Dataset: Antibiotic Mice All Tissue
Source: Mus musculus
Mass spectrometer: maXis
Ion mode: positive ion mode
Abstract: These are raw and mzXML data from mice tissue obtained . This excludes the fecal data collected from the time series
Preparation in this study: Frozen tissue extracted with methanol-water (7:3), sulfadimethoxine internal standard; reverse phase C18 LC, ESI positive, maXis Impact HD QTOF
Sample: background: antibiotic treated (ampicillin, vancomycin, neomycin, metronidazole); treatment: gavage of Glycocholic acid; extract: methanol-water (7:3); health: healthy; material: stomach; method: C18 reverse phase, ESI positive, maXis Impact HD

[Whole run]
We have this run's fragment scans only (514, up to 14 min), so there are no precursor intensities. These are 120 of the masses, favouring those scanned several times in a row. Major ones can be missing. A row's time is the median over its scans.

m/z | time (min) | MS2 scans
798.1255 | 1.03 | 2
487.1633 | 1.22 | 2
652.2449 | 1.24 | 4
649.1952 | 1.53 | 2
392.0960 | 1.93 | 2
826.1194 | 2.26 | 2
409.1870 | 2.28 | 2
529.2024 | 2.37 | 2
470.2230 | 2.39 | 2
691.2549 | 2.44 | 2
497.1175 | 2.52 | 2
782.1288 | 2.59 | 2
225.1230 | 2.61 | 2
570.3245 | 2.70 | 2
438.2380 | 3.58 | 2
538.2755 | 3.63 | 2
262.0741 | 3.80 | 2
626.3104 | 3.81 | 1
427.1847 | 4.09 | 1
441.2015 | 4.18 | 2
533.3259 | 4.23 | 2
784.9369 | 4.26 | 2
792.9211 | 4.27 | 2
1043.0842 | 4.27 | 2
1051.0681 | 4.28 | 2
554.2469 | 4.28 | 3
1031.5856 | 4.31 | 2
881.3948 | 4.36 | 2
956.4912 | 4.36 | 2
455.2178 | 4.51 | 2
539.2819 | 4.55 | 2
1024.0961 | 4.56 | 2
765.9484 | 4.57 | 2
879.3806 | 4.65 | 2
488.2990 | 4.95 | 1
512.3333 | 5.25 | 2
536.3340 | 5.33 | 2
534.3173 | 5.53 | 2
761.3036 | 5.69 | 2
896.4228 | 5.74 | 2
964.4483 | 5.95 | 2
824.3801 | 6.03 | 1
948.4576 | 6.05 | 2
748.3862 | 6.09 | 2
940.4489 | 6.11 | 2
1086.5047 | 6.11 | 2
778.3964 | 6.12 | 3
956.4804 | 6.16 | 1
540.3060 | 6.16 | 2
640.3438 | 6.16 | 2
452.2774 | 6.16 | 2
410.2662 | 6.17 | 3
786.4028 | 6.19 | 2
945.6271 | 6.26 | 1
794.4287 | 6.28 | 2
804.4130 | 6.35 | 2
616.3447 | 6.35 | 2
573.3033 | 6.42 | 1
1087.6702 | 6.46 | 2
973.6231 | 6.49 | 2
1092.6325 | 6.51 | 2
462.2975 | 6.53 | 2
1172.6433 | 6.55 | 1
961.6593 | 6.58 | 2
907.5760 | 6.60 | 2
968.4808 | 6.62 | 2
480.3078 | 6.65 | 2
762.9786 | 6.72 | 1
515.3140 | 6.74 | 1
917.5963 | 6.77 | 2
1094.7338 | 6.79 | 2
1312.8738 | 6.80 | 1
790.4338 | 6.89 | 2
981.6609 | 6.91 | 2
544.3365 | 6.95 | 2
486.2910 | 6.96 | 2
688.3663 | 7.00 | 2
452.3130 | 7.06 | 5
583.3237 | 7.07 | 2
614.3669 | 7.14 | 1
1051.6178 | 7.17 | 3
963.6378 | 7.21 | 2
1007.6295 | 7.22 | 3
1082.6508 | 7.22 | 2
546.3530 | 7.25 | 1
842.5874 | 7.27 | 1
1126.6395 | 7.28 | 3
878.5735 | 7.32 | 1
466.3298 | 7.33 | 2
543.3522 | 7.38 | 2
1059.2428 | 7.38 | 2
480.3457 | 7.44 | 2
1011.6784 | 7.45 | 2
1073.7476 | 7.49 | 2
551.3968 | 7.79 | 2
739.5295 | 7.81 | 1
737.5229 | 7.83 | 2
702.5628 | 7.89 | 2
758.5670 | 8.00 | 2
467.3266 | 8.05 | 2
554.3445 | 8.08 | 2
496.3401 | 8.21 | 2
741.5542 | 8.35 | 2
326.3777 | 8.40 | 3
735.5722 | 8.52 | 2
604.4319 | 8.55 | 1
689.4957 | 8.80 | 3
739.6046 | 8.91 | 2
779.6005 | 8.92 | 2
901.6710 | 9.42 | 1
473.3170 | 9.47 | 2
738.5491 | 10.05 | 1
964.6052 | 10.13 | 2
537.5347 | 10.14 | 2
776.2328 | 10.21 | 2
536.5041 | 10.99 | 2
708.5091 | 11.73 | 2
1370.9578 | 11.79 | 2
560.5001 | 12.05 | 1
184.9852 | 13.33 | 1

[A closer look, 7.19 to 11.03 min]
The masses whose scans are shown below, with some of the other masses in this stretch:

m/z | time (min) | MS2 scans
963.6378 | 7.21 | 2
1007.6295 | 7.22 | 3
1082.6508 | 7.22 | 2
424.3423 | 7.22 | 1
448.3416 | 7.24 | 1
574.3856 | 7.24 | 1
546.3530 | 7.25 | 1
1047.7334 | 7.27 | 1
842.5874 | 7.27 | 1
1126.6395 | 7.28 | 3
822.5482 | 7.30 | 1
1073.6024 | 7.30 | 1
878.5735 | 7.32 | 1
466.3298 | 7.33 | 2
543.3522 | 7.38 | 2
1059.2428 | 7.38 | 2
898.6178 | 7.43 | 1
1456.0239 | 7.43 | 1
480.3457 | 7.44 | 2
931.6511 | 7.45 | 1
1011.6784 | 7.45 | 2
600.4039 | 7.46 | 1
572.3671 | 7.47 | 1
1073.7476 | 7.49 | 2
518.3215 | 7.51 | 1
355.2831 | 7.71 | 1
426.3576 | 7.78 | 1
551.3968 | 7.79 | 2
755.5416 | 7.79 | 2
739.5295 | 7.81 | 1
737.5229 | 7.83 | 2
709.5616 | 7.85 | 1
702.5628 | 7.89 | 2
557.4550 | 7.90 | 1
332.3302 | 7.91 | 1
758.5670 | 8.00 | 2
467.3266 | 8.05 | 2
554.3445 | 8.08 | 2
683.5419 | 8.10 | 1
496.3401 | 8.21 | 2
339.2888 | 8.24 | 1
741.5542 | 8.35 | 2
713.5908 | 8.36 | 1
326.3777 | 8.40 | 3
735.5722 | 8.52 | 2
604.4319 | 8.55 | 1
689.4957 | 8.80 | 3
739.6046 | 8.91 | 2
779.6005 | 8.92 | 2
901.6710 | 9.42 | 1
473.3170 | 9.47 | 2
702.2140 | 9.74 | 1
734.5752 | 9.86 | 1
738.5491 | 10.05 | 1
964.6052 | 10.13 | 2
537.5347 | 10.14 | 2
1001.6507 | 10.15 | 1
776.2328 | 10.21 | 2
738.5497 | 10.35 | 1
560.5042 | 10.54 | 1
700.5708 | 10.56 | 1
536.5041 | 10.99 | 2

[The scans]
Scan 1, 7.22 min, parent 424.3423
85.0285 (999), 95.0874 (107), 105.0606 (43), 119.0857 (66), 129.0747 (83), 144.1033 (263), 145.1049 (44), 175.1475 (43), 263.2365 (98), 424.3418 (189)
Ion formula C25H46NO4+; adduct and structure open. This scan alone may not settle the call. Confidence 0.96.
Peak assignments: 85.0285 C4H5O2+ | 119.0857 C9H11+ | 175.1475 C13H19+ | 263.2365 C18H31O+ (loss of C7H15NO3) | 424.3418 precursor

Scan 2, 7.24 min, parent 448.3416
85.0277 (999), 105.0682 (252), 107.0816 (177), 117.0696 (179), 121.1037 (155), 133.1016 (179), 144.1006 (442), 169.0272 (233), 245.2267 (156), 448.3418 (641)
Ion formula C27H46NO4+; adduct and structure open. Confidence 0.99.
Peak assignments: 85.0277 C4H5O2+ | 117.0696 C9H9+ | 133.1016 C10H13+ | 144.1006 C7H14NO2+ | 245.2267 C18H29+ | 448.3418 precursor

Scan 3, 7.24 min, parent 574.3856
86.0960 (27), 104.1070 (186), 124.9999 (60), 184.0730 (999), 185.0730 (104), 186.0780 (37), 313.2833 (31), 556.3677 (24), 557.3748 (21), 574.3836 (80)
Level 3: LPC 22:3 | C30H56NO7P | [M+H]+. The chain is known only by its carbons and double bonds.
Peak assignments: 104.1070 C5H14NO+ | 124.9999 C2H6O4P+ | 184.0730 C5H15NO4P+ | 574.3836 precursor

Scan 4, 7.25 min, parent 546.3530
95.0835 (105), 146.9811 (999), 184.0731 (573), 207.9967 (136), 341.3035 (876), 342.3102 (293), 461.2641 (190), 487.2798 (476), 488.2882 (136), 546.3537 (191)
Likely the lipid LPC 18:0 (C26H54NO7P, [M+Na]+). Confidence 0.75.
Peak assignments: 146.9811 C2H5NaO4P+ | 207.9967 C3H8NNaO6P+ | 341.3035 C21H41O3+ | 461.2641 C21H43NaO7P+ (loss of C5H11N) | 487.2798 C23H45NaO7P+ (loss of C3H9N) | 546.3537 precursor

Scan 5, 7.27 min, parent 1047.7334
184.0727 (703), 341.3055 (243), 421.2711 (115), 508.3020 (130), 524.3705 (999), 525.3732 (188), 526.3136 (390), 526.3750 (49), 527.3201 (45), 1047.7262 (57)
Appears at about the same time as scan 4, and the two masses fit one molecule, C26H54NO7P, as [M+Na]+ there and [2M+H]+ here. So this ion is probably C52H109N2O14P2+.

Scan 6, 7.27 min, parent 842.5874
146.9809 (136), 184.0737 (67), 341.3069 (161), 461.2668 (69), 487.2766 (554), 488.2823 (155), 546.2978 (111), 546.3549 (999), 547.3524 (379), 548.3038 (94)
Tentative composition C46H85NO10P+. This scan alone may not settle the call.

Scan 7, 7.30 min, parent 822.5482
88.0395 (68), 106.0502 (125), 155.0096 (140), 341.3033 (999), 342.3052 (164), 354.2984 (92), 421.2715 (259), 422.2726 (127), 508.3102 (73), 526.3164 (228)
Tentative composition C42H81NO12P+. This scan alone may not settle the call. Confidence 0.68.
Peak assignments: 88.0395 C3H6NO2+ | 106.0502 C3H8NO3+ | 155.0096 C3H8O5P+ | 341.3033 C21H41O3+ | 354.2984 C21H40NO3+

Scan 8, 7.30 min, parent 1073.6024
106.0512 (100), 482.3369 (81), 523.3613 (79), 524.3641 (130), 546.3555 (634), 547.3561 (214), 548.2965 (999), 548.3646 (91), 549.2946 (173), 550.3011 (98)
Ion formula C48H96N2NaO18P2+; adduct and structure open. Another ion of the same compound would help confirm this. Much of the strong signal is not assigned to this ion.

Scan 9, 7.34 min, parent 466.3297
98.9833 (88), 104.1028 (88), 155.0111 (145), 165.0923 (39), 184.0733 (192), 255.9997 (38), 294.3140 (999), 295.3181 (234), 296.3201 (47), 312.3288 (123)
Likely the lipid LPE O-18:1 (C23H48NO6P, [M+H]+). This scan alone may not settle the call. Confidence 0.71.
Peak assignments: 98.9833 H4O4P+ | 184.0733 C5H15NO4P+ | 294.3140 C20H40N+ (loss of C3H9O6P)

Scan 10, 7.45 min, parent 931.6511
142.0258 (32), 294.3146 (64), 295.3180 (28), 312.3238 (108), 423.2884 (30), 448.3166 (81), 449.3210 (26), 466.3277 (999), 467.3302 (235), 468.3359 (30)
Tentative composition C46H97N2O12P2+. Confidence 0.80.
Peak assignments: 294.3146 C20H40N+ | 312.3238 C20H42NO+ | 448.3166 C23H47NO5P+ | 466.3277 C23H49NO6P+

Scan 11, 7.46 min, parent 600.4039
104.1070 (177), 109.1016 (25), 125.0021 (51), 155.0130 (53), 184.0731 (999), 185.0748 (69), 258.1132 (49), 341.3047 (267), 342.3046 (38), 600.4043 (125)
Level 3: LPC 24:4 | C32H58NO7P | [M+H]+. Double-bond position and branching are not determined.
Peak assignments: 104.1070 C5H14NO+ | 184.0731 C5H15NO4P+ | 258.1132 C15H16NO3+ | 341.3047 C21H41O3+ | 600.4043 precursor

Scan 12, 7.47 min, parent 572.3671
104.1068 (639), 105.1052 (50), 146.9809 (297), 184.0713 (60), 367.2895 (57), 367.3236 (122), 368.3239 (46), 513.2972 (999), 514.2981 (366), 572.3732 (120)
Ion formula C28H56NNaO7P+; adduct and structure open. This scan alone may not settle the call.

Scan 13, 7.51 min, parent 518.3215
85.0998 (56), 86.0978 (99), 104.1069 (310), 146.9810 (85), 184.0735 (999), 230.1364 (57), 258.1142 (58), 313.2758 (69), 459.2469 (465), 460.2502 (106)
Ion formula C24H50NNaO7P+; adduct and structure open. Confidence 1.00. Likely class: Glycerophospholipids.
Peak assignments: 104.1069 C5H14NO+ | 146.9810 C2H5NaO4P+ | 230.1364 C9H21NNaO4+ | 459.2469 C21H41NaO7P+ (loss of C3H9N)

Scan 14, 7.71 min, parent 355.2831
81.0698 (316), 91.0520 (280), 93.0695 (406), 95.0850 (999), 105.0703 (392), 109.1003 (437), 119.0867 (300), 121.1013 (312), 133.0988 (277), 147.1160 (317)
Ion C21H39O4+, likely [M+H]+ of C21H38O4; structure open. Confidence 0.98. Likely class: Fatty Acyls.
Peak assignments: 81.0698 C6H9+ | 93.0695 C7H9+ | 95.0850 C7H11+ | 105.0703 C8H9+ | 109.1003 C8H13+ | 121.1013 C9H13+ | 147.1160 C11H15+

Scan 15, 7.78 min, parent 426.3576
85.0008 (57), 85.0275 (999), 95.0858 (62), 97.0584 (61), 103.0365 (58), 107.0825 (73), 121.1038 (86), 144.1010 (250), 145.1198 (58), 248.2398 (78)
Ion formula C25H48NO4+; adduct and structure open. This scan alone may not settle the call. Confidence 0.98.
Peak assignments: 85.0275 C4H5O2+ | 95.0858 C7H11+ | 144.1010 C7H14NO2+

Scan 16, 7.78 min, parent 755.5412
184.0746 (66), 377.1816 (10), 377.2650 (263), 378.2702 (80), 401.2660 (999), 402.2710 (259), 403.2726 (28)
Formula candidates: C41H75N2O10+ 0.10. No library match.

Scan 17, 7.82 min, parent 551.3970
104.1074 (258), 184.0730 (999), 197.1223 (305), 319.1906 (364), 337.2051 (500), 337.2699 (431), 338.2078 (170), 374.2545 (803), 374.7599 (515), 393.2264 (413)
Small ions: 104.1074 C5H14NO+. Commonly read as 104.1074 (choline), though other structures fit. Formula: undetermined. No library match.

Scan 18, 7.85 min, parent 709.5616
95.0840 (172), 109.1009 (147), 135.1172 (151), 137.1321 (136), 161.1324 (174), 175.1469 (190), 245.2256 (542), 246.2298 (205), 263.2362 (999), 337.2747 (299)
Ion formula C42H77O8+; adduct and structure open. Confidence 1.00.
Peak assignments: 109.1009 C8H13+ | 135.1172 C10H15+ | 137.1321 C10H17+ | 161.1324 C12H17+ | 175.1469 C13H19+ | 245.2256 C18H29+ | 263.2362 C18H31O+ | 337.2747 C21H37O3+

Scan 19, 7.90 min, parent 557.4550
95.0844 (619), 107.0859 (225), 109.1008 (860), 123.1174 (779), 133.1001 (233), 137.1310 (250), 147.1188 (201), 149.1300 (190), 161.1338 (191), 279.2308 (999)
Ion formula C36H61O4+; adduct and structure open. Confidence 1.00.
Peak assignments: 95.0844 C7H11+ | 107.0859 C8H11+ | 109.1008 C8H13+ | 123.1174 C9H15+ | 133.1001 C10H13+ | 279.2308 C18H31O2+

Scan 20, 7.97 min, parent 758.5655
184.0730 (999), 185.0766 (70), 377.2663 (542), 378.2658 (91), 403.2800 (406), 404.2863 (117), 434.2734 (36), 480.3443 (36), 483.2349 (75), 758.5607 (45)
Lipid: PC 34:2 (C42H80NO8P, [M+H]+). Sum composition; the individual chains are not resolved.
Peak assignments: 184.0730 C5H15NO4P+ | 377.2663 C23H37O4+ | 758.5607 precursor

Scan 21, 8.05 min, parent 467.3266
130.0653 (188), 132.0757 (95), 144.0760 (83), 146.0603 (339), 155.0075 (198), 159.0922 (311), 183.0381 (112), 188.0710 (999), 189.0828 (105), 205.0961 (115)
Ion C29H43N2O3+, likely [M+H]+ of C29H42N2O3; structure open. Confidence 0.97. Likely class: Carboxylic acids and derivatives.
Peak assignments: 130.0653 C9H8N+ | 146.0603 C9H8NO+ | 159.0922 C10H11N2+ | 188.0710 C11H10NO2+ | 205.0961 C11H13N2O2+

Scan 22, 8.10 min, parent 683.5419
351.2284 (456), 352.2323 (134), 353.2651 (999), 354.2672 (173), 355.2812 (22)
Ion formula C38H76NaO8+; adduct and structure open. Confidence 0.90.
Peak assignments: 353.2651 C19H38NaO4+

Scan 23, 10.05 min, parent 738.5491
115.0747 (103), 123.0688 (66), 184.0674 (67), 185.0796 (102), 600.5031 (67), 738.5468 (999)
Likely the lipid HexCer 34:1;O3 (C40H77NO9, [M+Na]+). Another ion of the same compound would help confirm this. Confidence 0.78.
Peak assignments: 115.0747 C6H11O2+ | 185.0796 C9H13O4+ | 738.5468 precursor

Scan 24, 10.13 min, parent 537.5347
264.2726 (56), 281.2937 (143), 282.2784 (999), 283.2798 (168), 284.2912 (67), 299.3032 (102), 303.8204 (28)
Tentatively N-[2-(hexadecanoylamino)ethyl]hexadecanamide, CCCCCCCCCCCCCCCC(=O)NCCNC(=O)CCCCCCCCCCCCCCC or a related isomer (C34H68N2O2, [M+H]+). This scan alone may not settle the call. Confidence 0.70.
Peak assignments: 281.2937 C18H37N2+ | 282.2784 C18H36NO+

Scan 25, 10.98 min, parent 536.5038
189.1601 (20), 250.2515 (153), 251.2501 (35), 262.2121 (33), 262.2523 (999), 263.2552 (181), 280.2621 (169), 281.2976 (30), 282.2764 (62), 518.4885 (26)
Tentatively the lipid Cer 34:2;O2 (C34H65NO3, [M+H]+). Another ion of the same compound would help confirm this. Confidence 0.58.
Peak assignments: 250.2515 C17H32N+ | 262.2523 C18H32N+ | 280.2621 C18H34NO+

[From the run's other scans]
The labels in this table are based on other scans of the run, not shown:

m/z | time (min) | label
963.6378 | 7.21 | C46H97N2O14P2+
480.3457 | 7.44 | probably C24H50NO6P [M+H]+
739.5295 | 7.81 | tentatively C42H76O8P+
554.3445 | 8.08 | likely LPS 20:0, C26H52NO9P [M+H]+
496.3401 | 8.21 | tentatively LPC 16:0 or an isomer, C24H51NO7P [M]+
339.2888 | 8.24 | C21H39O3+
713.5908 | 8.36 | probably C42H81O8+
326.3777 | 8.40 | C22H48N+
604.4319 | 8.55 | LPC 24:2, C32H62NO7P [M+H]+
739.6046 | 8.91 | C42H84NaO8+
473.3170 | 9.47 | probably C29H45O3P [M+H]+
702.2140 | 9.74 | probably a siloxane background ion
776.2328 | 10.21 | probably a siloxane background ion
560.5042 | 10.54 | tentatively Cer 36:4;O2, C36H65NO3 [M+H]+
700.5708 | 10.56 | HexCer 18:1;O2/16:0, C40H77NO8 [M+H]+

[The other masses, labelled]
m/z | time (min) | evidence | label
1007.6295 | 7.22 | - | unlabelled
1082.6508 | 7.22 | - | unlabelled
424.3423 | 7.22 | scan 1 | probably C25H46NO4+
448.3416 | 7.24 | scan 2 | C27H46NO4+
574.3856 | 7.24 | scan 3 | LPC 22:3, C30H56NO7P [M+H]+
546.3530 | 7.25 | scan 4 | likely LPC 18:0, C26H54NO7P [M+Na]+
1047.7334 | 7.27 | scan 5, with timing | probably [2M+H]+ of the molecule that gives 546.3530 (likely LPC 18:0)
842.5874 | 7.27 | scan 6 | tentatively C46H85NO10P+
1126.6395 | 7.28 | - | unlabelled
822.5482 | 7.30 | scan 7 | tentatively C42H81NO12P+
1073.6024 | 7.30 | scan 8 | probably C48H96N2NaO18P2+ (the spectrum may be mixed)
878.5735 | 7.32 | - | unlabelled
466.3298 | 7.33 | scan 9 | likely LPE O-18:1, C23H48NO6P [M+H]+
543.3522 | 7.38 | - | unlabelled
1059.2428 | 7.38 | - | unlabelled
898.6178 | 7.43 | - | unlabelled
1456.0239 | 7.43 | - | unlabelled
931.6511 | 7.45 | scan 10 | tentatively C46H97N2O12P2+
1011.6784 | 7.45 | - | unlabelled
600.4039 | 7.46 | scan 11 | LPC 24:4, C32H58NO7P [M+H]+
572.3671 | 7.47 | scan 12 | probably C28H56NNaO7P+
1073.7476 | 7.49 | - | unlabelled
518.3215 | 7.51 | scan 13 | C24H50NNaO7P+
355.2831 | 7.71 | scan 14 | probably C21H38O4 [M+H]+
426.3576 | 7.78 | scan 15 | probably C25H48NO4+
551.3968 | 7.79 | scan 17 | unlabelled
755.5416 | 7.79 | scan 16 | unlabelled
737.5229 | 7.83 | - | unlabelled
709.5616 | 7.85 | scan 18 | C42H77O8+
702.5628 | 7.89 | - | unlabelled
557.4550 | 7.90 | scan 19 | C36H61O4+
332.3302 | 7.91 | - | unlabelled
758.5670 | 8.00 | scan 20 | PC 34:2, C42H80NO8P [M+H]+
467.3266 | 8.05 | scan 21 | probably C29H42N2O3 [M+H]+
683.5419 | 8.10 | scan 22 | C38H76NaO8+
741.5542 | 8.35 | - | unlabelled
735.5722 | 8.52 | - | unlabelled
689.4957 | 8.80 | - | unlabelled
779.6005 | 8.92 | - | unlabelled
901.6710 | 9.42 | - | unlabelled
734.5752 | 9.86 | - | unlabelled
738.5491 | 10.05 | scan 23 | likely HexCer 34:1;O3, C40H77NO9 [M+Na]+
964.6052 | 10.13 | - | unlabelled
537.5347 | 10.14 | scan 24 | tentatively N-[2-(hexadecanoylamino)ethyl]hexadecanamide or an isomer, C34H68N2O2 [M+H]+, usually a lab contaminant
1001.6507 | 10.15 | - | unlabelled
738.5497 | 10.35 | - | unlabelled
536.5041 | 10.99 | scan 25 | tentatively Cer 34:2;O2, C34H65NO3 [M+H]+

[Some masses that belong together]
- At 7.25 min, 2 masses probably come from one molecule, likely LPC 18:0 (C26H54NO7P): 546.3530 [M+Na]+ and 1047.7334 [2M+H]+.